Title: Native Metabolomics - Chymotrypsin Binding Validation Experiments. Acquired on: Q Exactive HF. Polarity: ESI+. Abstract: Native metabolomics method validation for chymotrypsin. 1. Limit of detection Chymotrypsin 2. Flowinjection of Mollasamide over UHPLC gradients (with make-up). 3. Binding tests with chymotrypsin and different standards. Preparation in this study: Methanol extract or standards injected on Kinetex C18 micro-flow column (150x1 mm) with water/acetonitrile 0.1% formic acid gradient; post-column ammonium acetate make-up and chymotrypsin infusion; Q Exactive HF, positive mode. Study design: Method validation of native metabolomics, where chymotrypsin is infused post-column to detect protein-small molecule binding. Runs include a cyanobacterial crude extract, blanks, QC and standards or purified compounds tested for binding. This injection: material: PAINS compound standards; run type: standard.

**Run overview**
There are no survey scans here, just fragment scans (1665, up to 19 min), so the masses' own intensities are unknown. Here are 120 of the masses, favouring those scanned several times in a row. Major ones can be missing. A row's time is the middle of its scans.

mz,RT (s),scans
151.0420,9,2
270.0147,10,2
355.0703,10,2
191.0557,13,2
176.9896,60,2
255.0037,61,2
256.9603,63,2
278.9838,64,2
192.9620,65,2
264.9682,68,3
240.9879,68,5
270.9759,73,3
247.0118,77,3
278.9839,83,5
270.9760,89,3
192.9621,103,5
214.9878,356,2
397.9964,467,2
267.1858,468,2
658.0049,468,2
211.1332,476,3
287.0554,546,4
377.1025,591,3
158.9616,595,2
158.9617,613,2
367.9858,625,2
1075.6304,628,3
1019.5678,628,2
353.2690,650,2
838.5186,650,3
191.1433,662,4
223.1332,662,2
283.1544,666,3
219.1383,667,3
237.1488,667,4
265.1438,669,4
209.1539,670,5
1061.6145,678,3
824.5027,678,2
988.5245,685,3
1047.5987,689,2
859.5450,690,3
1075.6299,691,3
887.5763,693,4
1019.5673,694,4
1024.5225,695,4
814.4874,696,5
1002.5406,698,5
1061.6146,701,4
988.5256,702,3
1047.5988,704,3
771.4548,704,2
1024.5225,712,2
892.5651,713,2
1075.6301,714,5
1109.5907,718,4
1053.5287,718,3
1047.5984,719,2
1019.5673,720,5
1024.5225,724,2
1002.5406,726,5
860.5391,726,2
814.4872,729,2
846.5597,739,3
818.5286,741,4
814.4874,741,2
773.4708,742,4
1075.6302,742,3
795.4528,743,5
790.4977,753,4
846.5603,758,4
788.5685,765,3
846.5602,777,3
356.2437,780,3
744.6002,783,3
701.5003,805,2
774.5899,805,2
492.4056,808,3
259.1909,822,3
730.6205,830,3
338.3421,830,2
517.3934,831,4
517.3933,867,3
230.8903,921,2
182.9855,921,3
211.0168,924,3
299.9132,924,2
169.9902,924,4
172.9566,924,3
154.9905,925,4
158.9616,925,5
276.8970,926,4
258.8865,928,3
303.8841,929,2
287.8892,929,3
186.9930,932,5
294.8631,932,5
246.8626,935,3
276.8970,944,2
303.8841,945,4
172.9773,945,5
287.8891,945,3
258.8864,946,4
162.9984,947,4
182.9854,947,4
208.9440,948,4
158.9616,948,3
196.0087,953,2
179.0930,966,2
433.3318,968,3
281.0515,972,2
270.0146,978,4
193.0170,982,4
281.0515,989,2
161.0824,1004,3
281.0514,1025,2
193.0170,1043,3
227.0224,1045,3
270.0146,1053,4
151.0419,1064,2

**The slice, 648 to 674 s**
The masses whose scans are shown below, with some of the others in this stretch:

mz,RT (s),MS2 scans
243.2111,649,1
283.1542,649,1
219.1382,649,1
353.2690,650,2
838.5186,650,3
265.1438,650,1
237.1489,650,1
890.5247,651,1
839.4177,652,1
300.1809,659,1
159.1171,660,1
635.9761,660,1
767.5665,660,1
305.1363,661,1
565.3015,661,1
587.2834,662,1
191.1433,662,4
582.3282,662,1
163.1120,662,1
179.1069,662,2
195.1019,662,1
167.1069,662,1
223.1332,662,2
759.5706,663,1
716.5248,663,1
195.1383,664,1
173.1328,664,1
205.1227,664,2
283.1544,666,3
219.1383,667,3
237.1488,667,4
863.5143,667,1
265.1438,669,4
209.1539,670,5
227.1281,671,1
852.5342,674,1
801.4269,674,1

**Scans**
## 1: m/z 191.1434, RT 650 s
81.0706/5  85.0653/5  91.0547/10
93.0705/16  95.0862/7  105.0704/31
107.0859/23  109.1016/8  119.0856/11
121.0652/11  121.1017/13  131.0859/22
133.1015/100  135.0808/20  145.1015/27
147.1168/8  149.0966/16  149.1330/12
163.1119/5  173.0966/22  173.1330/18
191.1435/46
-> The ion is C13H19O+. (p = 1.00).
Peak formulas, by exact mass: 191.1435 C13H19O+ precursor | 173.1330 C13H17+ | 163.1119 C11H15O+ | 149.1330 C11H17+ | 149.0966 C10H13O+ | 147.1168 C11H15+ | 145.1015 C11H13+ | 135.0808 C9H11O+ | 133.1015 C10H13+ | 131.0859 C10H11+ | 121.1017 C9H13+ | 121.0652 C8H9O+ | 119.0856 C9H11+ | 109.1016 C8H13+ | 107.0859 C8H11+ | 105.0704 C8H9+ | 95.0862 C7H11+ | 93.0705 C7H9+ | 91.0547 C7H7+ | 85.0653 C5H9O+ | 81.0706 C6H9+

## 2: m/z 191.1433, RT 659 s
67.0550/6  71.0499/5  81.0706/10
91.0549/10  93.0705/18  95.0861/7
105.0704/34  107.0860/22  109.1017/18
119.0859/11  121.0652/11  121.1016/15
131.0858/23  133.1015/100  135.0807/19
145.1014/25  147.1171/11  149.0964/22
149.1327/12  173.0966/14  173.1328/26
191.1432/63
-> The ion is C13H19O+. (p = 1.00).
Peak formulas, by exact mass: 191.1432 C13H19O+ precursor | 173.1328 C13H17+ | 149.1327 C11H17+ | 149.0964 C10H13O+ | 147.1171 C11H15+ | 145.1014 C11H13+ | 135.0807 C9H11O+ | 133.1015 C10H13+ | 131.0858 C10H11+ | 121.1016 C9H13+ | 121.0652 C8H9O+ | 119.0859 C9H11+ | 109.1017 C8H13+ | 107.0860 C8H11+ | 105.0704 C8H9+ | 95.0861 C7H11+ | 93.0705 C7H9+ | 91.0549 C7H7+ | 81.0706 C6H9+ | 71.0499 C4H7O+ | 67.0550 C5H7+

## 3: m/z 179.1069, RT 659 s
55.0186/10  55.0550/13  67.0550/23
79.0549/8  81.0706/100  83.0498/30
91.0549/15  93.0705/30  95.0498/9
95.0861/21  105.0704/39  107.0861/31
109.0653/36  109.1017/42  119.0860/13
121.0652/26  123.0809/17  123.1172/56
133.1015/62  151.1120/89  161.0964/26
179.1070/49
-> The ion is C11H15O2+. (p = 1.00).
Peak formulas, by exact mass: 179.1070 C11H15O2+ precursor | 161.0964 C11H13O+ | 151.1120 C10H15O+ | 133.1015 C10H13+ | 123.1172 C9H15+ | 123.0809 C8H11O+ | 121.0652 C8H9O+ | 119.0860 C9H11+ | 109.1017 C8H13+ | 109.0653 C7H9O+ | 107.0861 C8H11+ | 105.0704 C8H9+ | 95.0861 C7H11+ | 95.0498 C6H7O+ | 93.0705 C7H9+ | 91.0549 C7H7+ | 83.0498 C5H7O+ | 81.0706 C6H9+ | 79.0549 C6H7+ | 67.0550 C5H7+ | 55.0550 C4H7+ | 55.0186 C3H3O+

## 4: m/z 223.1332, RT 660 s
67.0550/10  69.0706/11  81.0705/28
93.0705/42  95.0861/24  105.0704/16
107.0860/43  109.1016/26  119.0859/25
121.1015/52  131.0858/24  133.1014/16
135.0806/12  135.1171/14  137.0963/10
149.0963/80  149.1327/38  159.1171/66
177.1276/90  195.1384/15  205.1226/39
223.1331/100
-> Level 3: related to the [M+H]+ ion of 1,2-Dihydro-alpha-santonin, CC1=C2C3OC(=O)C(C)C3CCC2(C)CCC1=O, with -C2H2 (-26.0157 Da). (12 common, 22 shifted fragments) Likely C13H18O3, observed as [M+H]+. Suggests C2H2 fewer. The formula is firmer than the structure.
Peak formulas, by exact mass: 223.1331 C13H19O3+ precursor | 205.1226 C13H17O2+ | 195.1384 C12H19O2+ | 177.1276 C12H17O+ | 159.1171 C12H15+ | 149.1327 C11H17+ | 149.0963 C10H13O+ | 137.0963 C9H13O+ | 135.1171 C10H15+ | 135.0806 C9H11O+ | 133.1014 C10H13+ | 131.0858 C10H11+ | 121.1015 C9H13+ | 119.0859 C9H11+ | 109.1016 C8H13+ | 107.0860 C8H11+ | 105.0704 C8H9+ | 95.0861 C7H11+ | 93.0705 C7H9+ | 81.0705 C6H9+ | 69.0706 C5H9+ | 67.0550 C5H7+

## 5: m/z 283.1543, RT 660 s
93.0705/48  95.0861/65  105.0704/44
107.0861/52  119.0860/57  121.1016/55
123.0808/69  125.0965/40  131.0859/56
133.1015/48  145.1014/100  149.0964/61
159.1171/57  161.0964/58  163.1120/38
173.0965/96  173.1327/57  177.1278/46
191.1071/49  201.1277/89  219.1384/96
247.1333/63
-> The ion is C15H23O5+. (p = 1.00).
Peak formulas, by exact mass: 247.1333 C15H19O3+ | 219.1384 C14H19O2+ | 201.1277 C14H17O+ | 191.1071 C12H15O2+ | 177.1278 C12H17O+ | 173.1327 C13H17+ | 173.0965 C12H13O+ | 163.1120 C11H15O+ | 161.0964 C11H13O+ | 159.1171 C12H15+ | 149.0964 C10H13O+ | 145.1014 C11H13+ | 133.1015 C10H13+ | 131.0859 C10H11+ | 125.0965 C8H13O+ | 123.0808 C8H11O+ | 121.1016 C9H13+ | 119.0860 C9H11+ | 107.0861 C8H11+ | 105.0704 C8H9+ | 95.0861 C7H11+ | 93.0705 C7H9+

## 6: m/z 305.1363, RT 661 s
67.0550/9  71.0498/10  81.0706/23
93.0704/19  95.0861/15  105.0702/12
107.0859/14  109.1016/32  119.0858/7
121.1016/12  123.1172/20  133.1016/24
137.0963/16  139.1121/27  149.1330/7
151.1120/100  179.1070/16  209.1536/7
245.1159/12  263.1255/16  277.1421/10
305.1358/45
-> C15H22O5, seen as [M+Na]+. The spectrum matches artemisinin, CC1CCC2C(C)C(=O)OC3OC4(C)CCC1C32OO4 (MSI level 2). Belongs to Lipids and lipid-like molecules > Prenol lipids.
Peak formulas, by exact mass: 305.1358 C15H22NaO5+ precursor | 277.1421 C14H22NaO4+ | 263.1255 C13H20NaO4+ | 245.1159 C13H18NaO3+ | 209.1536 C13H21O2+ | 179.1070 C11H15O2+ | 151.1120 C10H15O+ | 149.1330 C11H17+ | 139.1121 C9H15O+ | 137.0963 C9H13O+ | 133.1016 C10H13+ | 123.1172 C9H15+ | 121.1016 C9H13+ | 119.0858 C9H11+ | 109.1016 C8H13+ | 107.0859 C8H11+ | 105.0702 C8H9+ | 95.0861 C7H11+ | 93.0704 C7H9+ | 81.0706 C6H9+ | 71.0498 C4H7O+ | 67.0550 C5H7+

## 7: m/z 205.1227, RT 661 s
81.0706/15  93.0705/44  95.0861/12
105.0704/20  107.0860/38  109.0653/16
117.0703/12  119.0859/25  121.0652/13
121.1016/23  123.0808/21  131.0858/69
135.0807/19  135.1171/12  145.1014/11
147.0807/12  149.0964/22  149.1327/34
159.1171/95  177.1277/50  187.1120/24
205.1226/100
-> Elutes with scan 4, and the two masses fit one molecule, C13H18O3, as [M+H]+ there and [M+H-H2O]+ here. The ion is then C13H17O2+.
Peak formulas, by exact mass: 205.1226 C13H17O2+ precursor | 187.1120 C13H15O+ | 177.1277 C12H17O+ | 159.1171 C12H15+ | 149.1327 C11H17+ | 149.0964 C10H13O+ | 147.0807 C10H11O+ | 145.1014 C11H13+ | 135.1171 C10H15+ | 135.0807 C9H11O+ | 131.0858 C10H11+ | 123.0808 C8H11O+ | 121.1016 C9H13+ | 121.0652 C8H9O+ | 119.0859 C9H11+ | 117.0703 C9H9+ | 109.0653 C7H9O+ | 107.0860 C8H11+ | 105.0704 C8H9+ | 95.0861 C7H11+ | 93.0705 C7H9+ | 81.0706 C6H9+

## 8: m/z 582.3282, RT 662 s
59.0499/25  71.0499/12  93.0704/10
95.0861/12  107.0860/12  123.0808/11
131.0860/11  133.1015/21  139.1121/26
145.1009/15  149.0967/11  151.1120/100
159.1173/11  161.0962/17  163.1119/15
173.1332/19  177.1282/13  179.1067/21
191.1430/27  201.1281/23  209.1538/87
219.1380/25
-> Elutes with scan 6, and together they fit one molecule, C15H22O5, as [M+Na]+ there and [2M+NH4]+ here. The ion is then C30H48NO10+.
Peak formulas, by exact mass: 219.1380 C14H19O2+ | 209.1538 C13H21O2+ | 201.1281 C14H17O+ | 191.1430 C13H19O+ | 179.1067 C11H15O2+ | 177.1282 C12H17O+ | 173.1332 C13H17+ | 163.1119 C11H15O+ | 161.0962 C11H13O+ | 159.1173 C12H15+ | 151.1120 C10H15O+ | 149.0967 C10H13O+ | 145.1009 C11H13+ | 139.1121 C9H15O+ | 133.1015 C10H13+ | 131.0860 C10H11+ | 123.0808 C8H11O+ | 107.0860 C8H11+ | 95.0861 C7H11+ | 93.0704 C7H9+ | 71.0499 C4H7O+ | 59.0499 C3H7O+

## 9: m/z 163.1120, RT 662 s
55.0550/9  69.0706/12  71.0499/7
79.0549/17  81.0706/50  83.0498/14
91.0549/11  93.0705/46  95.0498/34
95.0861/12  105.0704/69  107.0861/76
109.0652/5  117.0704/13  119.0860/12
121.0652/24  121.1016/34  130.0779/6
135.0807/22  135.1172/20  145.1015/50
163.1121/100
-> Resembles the [M+H-2H2O]+ spectrum of Dihydrojasmonic Acid (CCCCCC1C(=O)CCC1CC(=O)O, m/z 177.1274); the precursor differs by -CH2. (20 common, 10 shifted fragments) Ion formula C11H15O+. The link is tentative.
Peak formulas, by exact mass: 163.1121 C11H15O+ precursor | 145.1015 C11H13+ | 135.1172 C10H15+ | 135.0807 C9H11O+ | 121.1016 C9H13+ | 121.0652 C8H9O+ | 119.0860 C9H11+ | 117.0704 C9H9+ | 109.0652 C7H9O+ | 107.0861 C8H11+ | 105.0704 C8H9+ | 95.0861 C7H11+ | 95.0498 C6H7O+ | 93.0705 C7H9+ | 91.0549 C7H7+ | 83.0498 C5H7O+ | 81.0706 C6H9+ | 79.0549 C6H7+ | 71.0499 C4H7O+ | 69.0706 C5H9+ | 55.0550 C4H7+

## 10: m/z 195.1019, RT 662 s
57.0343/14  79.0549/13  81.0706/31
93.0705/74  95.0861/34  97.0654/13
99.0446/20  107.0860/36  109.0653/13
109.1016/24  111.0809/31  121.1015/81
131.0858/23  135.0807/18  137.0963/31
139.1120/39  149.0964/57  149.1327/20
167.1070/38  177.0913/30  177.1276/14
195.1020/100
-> The ion is C11H15O3+. (p = 1.00).
Peak formulas, by exact mass: 195.1020 C11H15O3+ precursor | 177.0913 C11H13O2+ | 167.1070 C10H15O2+ | 149.0964 C10H13O+ | 139.1120 C9H15O+ | 137.0963 C9H13O+ | 135.0807 C9H11O+ | 131.0858 C10H11+ | 121.1015 C9H13+ | 111.0809 C7H11O+ | 109.1016 C8H13+ | 109.0653 C7H9O+ | 107.0860 C8H11+ | 99.0446 C5H7O2+ | 97.0654 C6H9O+ | 95.0861 C7H11+ | 93.0705 C7H9+ | 81.0706 C6H9+ | 79.0549 C6H7+ | 57.0343 C3H5O+

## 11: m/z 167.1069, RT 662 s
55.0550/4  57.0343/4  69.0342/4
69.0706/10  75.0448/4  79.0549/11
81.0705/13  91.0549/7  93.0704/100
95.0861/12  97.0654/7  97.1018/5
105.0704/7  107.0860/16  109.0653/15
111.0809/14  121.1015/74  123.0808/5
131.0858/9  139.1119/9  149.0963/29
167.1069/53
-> The ion is C10H15O2+. (p = 1.00).
Peak formulas, by exact mass: 167.1069 C10H15O2+ precursor | 149.0963 C10H13O+ | 139.1119 C9H15O+ | 131.0858 C10H11+ | 123.0808 C8H11O+ | 121.1015 C9H13+ | 111.0809 C7H11O+ | 109.0653 C7H9O+ | 107.0860 C8H11+ | 105.0704 C8H9+ | 97.1018 C7H13+ | 97.0654 C6H9O+ | 95.0861 C7H11+ | 93.0704 C7H9+ | 91.0549 C7H7+ | 81.0705 C6H9+ | 79.0549 C6H7+ | 75.0448 C3H7O2+ | 69.0706 C5H9+ | 57.0343 C3H5O+ | 55.0550 C4H7+

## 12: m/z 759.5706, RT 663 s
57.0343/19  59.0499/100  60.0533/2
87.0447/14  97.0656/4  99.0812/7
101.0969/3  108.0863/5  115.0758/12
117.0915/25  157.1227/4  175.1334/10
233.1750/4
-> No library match. Formula: undetermined. Low-mass fragments fit 117.0915 C6H13O2+, 115.0758 C6H11O2+, 99.0812 C6H11O+, 87.0447 C4H7O2+.

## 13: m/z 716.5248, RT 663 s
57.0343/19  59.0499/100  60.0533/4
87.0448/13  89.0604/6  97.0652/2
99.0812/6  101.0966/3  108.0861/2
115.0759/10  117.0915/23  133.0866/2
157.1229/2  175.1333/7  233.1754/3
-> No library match. Formula: undetermined. Low-mass fragments fit 117.0915 C6H13O2+, 115.0759 C6H11O2+, 99.0812 C6H11O+, 89.0604 C4H9O2+, 87.0448 C4H7O2+.

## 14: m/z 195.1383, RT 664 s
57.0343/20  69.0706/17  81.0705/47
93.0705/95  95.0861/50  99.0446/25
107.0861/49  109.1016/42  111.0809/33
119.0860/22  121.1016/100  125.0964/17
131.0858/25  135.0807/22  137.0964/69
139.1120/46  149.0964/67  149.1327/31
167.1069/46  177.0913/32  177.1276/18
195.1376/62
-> The ion is C12H19O2+. (p = 1.00).
Peak formulas, by exact mass: 195.1376 C12H19O2+ precursor | 177.1276 C12H17O+ | 167.1069 C10H15O2+ | 149.1327 C11H17+ | 149.0964 C10H13O+ | 139.1120 C9H15O+ | 137.0964 C9H13O+ | 135.0807 C9H11O+ | 131.0858 C10H11+ | 125.0964 C8H13O+ | 121.1016 C9H13+ | 119.0860 C9H11+ | 111.0809 C7H11O+ | 109.1016 C8H13+ | 107.0861 C8H11+ | 99.0446 C5H7O2+ | 95.0861 C7H11+ | 93.0705 C7H9+ | 81.0705 C6H9+ | 69.0706 C5H9+ | 57.0343 C3H5O+

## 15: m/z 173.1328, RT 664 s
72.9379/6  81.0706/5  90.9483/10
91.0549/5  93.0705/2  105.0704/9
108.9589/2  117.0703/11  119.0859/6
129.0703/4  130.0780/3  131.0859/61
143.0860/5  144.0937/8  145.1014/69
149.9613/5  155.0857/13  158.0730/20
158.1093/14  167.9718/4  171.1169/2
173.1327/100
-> The ion is C13H17+. (p = 1.00).
Peak formulas, by exact mass: 173.1327 C13H17+ precursor | 158.1093 C12H14+• | 145.1014 C11H13+ | 144.0937 C11H12+• | 143.0860 C11H11+ | 131.0859 C10H11+ | 129.0703 C10H9+ | 119.0859 C9H11+ | 117.0703 C9H9+ | 105.0704 C8H9+ | 91.0549 C7H7+ | 81.0706 C6H9+

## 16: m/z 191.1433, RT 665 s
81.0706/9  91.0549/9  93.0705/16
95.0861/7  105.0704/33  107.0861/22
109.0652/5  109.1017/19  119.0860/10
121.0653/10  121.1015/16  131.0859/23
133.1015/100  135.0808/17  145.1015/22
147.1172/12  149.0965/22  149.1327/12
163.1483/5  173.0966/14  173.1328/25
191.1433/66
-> The ion is C13H19O+. (p = 1.00).
Peak formulas, by exact mass: 191.1433 C13H19O+ precursor | 173.1328 C13H17+ | 163.1483 C12H19+ | 149.1327 C11H17+ | 149.0965 C10H13O+ | 147.1172 C11H15+ | 145.1015 C11H13+ | 135.0808 C9H11O+ | 133.1015 C10H13+ | 131.0859 C10H11+ | 121.1015 C9H13+ | 121.0653 C8H9O+ | 119.0860 C9H11+ | 109.1017 C8H13+ | 109.0652 C7H9O+ | 107.0861 C8H11+ | 105.0704 C8H9+ | 95.0861 C7H11+ | 93.0705 C7H9+ | 91.0549 C7H7+ | 81.0706 C6H9+

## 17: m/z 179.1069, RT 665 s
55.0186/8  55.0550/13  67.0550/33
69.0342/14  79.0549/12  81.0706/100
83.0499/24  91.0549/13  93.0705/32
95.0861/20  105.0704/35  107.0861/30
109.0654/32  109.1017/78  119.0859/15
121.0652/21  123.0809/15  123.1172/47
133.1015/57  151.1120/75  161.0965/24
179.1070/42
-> Level 3: related to the [M+H-H2O]+ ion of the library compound, CC1(C)C2CCC1(C(=O)O)C(=O)C2, with +CH2 (+14.0157 Da). 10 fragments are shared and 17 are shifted. That gives C11H15O2+. Most simply one more CH2 (methylated form or homolog), position undetermined. The formula is firmer than the structure.
Peak formulas, by exact mass: 179.1070 C11H15O2+ precursor | 161.0965 C11H13O+ | 151.1120 C10H15O+ | 133.1015 C10H13+ | 123.1172 C9H15+ | 123.0809 C8H11O+ | 121.0652 C8H9O+ | 119.0859 C9H11+ | 109.1017 C8H13+ | 109.0654 C7H9O+ | 107.0861 C8H11+ | 105.0704 C8H9+ | 95.0861 C7H11+ | 93.0705 C7H9+ | 91.0549 C7H7+ | 83.0499 C5H7O+ | 81.0706 C6H9+ | 79.0549 C6H7+ | 69.0342 C4H5O+ | 67.0550 C5H7+ | 55.0550 C4H7+ | 55.0186 C3H3O+

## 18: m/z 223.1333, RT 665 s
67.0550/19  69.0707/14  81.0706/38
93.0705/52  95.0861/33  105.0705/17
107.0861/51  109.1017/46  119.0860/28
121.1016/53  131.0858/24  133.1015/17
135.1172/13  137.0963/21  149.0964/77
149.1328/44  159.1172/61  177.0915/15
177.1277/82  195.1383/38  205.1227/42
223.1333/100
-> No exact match. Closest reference: 1,2-Dihydro-alpha-santonin, CC1=C2C3OC(=O)C(C)C3CCC2(C)CCC1=O ([M+H]+ 249.1485), shifted by -26.0157 (-C2H2). (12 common, 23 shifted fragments) That gives C13H18O3 ([M+H]+). Treat the relationship as a lead only.
Peak formulas, by exact mass: 223.1333 C13H19O3+ precursor | 205.1227 C13H17O2+ | 195.1383 C12H19O2+ | 177.1277 C12H17O+ | 159.1172 C12H15+ | 149.1328 C11H17+ | 149.0964 C10H13O+ | 137.0963 C9H13O+ | 135.1172 C10H15+ | 133.1015 C10H13+ | 131.0858 C10H11+ | 121.1016 C9H13+ | 119.0860 C9H11+ | 109.1017 C8H13+ | 107.0861 C8H11+ | 105.0705 C8H9+ | 95.0861 C7H11+ | 93.0705 C7H9+ | 81.0706 C6H9+ | 69.0707 C5H9+ | 67.0550 C5H7+

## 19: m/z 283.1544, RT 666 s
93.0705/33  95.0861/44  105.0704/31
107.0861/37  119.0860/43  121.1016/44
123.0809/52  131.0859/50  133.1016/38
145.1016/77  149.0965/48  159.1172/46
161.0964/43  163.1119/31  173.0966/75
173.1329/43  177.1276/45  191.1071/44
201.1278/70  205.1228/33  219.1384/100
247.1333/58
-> Likely formula C15H22O5 ([M+H]+, ion C15H23O5+). (p = 1.00).
Peak formulas, by exact mass: 247.1333 C15H19O3+ | 219.1384 C14H19O2+ | 205.1228 C13H17O2+ | 201.1278 C14H17O+ | 191.1071 C12H15O2+ | 177.1276 C12H17O+ | 173.1329 C13H17+ | 173.0966 C12H13O+ | 163.1119 C11H15O+ | 161.0964 C11H13O+ | 159.1172 C12H15+ | 149.0965 C10H13O+ | 145.1016 C11H13+ | 133.1016 C10H13+ | 131.0859 C10H11+ | 123.0809 C8H11O+ | 121.1016 C9H13+ | 119.0860 C9H11+ | 107.0861 C8H11+ | 105.0704 C8H9+ | 95.0861 C7H11+ | 93.0705 C7H9+
Ranked candidates for C15H22O5 [M+H]+: artemisinin, CC1CCC2C(C)C(=O)OC3OC4(C)CCC1C32OO4, p=0.16 | CC1CCC2C(C)C(=O)OC3C4CC1C23OOC4(C)O, p=0.08 | CC1C(=O)OC2OC3(C)CCC4(C)CCCC1C24OO3, p=0.03 | not listed, p=0.73

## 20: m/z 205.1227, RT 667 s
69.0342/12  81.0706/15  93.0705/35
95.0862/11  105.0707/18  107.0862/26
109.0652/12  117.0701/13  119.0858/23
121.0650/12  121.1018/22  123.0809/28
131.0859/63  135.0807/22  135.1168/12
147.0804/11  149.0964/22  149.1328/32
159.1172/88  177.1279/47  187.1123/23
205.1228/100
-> Comes out with scan 4, and together they fit one molecule, C13H18O3, as [M+H]+ there and [M+H-H2O]+ here. That would make the ion C13H17O2+.
Peak formulas, by exact mass: 205.1228 C13H17O2+ precursor | 187.1123 C13H15O+ | 177.1279 C12H17O+ | 159.1172 C12H15+ | 149.1328 C11H17+ | 149.0964 C10H13O+ | 147.0804 C10H11O+ | 135.1168 C10H15+ | 135.0807 C9H11O+ | 131.0859 C10H11+ | 123.0809 C8H11O+ | 121.1018 C9H13+ | 121.0650 C8H9O+ | 119.0858 C9H11+ | 117.0701 C9H9+ | 109.0652 C7H9O+ | 107.0862 C8H11+ | 105.0707 C8H9+ | 95.0862 C7H11+ | 93.0705 C7H9+ | 81.0706 C6H9+ | 69.0342 C4H5O+

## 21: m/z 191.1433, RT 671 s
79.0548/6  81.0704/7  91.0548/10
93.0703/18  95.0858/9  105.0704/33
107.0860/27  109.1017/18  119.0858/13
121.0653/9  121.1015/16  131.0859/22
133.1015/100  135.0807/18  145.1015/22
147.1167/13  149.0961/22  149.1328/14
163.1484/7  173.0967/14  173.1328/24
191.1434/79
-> The ion is C13H19O+. (p = 1.00).
Peak formulas, by exact mass: 191.1434 C13H19O+ precursor | 173.1328 C13H17+ | 163.1484 C12H19+ | 149.1328 C11H17+ | 149.0961 C10H13O+ | 147.1167 C11H15+ | 145.1015 C11H13+ | 135.0807 C9H11O+ | 133.1015 C10H13+ | 131.0859 C10H11+ | 121.1015 C9H13+ | 121.0653 C8H9O+ | 119.0858 C9H11+ | 109.1017 C8H13+ | 107.0860 C8H11+ | 105.0704 C8H9+ | 95.0858 C7H11+ | 93.0703 C7H9+ | 91.0548 C7H7+ | 81.0704 C6H9+ | 79.0548 C6H7+

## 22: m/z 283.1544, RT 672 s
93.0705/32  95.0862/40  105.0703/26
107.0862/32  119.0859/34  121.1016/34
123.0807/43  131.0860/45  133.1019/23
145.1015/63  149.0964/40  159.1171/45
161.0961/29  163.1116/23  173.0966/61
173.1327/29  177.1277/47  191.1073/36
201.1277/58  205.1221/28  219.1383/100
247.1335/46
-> Likely formula C15H22O5 ([M+H]+, ion C15H23O5+). (p = 1.00).
Peak formulas, by exact mass: 247.1335 C15H19O3+ | 219.1383 C14H19O2+ | 201.1277 C14H17O+ | 191.1073 C12H15O2+ | 177.1277 C12H17O+ | 173.1327 C13H17+ | 173.0966 C12H13O+ | 163.1116 C11H15O+ | 161.0961 C11H13O+ | 159.1171 C12H15+ | 149.0964 C10H13O+ | 145.1015 C11H13+ | 133.1019 C10H13+ | 131.0860 C10H11+ | 123.0807 C8H11O+ | 121.1016 C9H13+ | 119.0859 C9H11+ | 107.0862 C8H11+ | 105.0703 C8H9+ | 95.0862 C7H11+ | 93.0705 C7H9+
Ranked candidates for C15H22O5 [M+H]+: artemisinin, CC1CCC2C(C)C(=O)OC3OC4(C)CCC1C32OO4, p=0.16 | CC1CCC2C(C)C(=O)OC3C4CC1C23OOC4(C)O, p=0.08 | CC1C(=O)OC2OC3(C)CCC4(C)CCCC1C24OO3, p=0.03 | not listed, p=0.73

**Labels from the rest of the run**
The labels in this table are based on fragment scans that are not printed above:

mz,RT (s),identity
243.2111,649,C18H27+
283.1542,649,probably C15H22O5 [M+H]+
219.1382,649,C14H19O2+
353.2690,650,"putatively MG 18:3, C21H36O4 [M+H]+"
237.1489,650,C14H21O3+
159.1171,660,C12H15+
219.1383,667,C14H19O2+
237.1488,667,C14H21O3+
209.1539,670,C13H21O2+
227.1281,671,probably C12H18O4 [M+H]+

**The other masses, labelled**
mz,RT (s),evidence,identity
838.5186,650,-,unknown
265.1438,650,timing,probably [M+H-H2O]+ of the molecule that gives 283.1542 (C15H22O5)
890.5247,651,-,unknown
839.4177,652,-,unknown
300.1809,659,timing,probably [M+NH4]+ of the molecule that gives 305.1363 (putatively artemisinin)
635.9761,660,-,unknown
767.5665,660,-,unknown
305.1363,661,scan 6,"putatively artemisinin, C15H22O5 [M+Na]+"
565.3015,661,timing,probably [2M+H]+ of the molecule that gives 305.1363 (putatively artemisinin)
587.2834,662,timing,probably [2M+Na]+ of the molecule that gives 305.1363 (putatively artemisinin)
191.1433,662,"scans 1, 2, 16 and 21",C13H19O+
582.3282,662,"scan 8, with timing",probably [2M+NH4]+ of the molecule that gives 305.1363 (putatively artemisinin)
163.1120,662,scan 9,C11H15O+
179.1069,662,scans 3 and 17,C11H15O2+
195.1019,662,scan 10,C11H15O3+
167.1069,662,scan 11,C10H15O2+
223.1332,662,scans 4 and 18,probably C13H18O3 [M+H]+
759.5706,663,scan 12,unknown
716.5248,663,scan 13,unknown
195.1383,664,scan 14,C12H19O2+
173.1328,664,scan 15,C13H17+
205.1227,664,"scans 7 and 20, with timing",probably [M+H-H2O]+ of the molecule that gives 223.1332 (C13H18O3)
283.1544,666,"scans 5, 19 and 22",probably C15H22O5 [M+H]+
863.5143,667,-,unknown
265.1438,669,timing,probably [M+H-H2O]+ of the molecule that gives 283.1544 (C15H22O5)
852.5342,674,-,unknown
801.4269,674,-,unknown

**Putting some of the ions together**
- At 649 s, 2 masses probably come from one molecule, C15H22O5: 283.1542 [M+H]+ and 265.1438 [M+H-H2O]+.
- At 661 s, 5 masses probably come from one molecule, putatively artemisinin (C15H22O5): 305.1363 [M+Na]+, 300.1809 [M+NH4]+, 565.3015 [2M+H]+, 587.2834 [2M+Na]+ and 582.3282 [2M+NH4]+.
- At 662 s, 2 masses probably come from one molecule, C13H18O3: 223.1332 [M+H]+ and 205.1227 [M+H-H2O]+.
- At 666 s, 2 masses probably come from one molecule, C15H22O5: 283.1544 [M+H]+ and 265.1438 [M+H-H2O]+.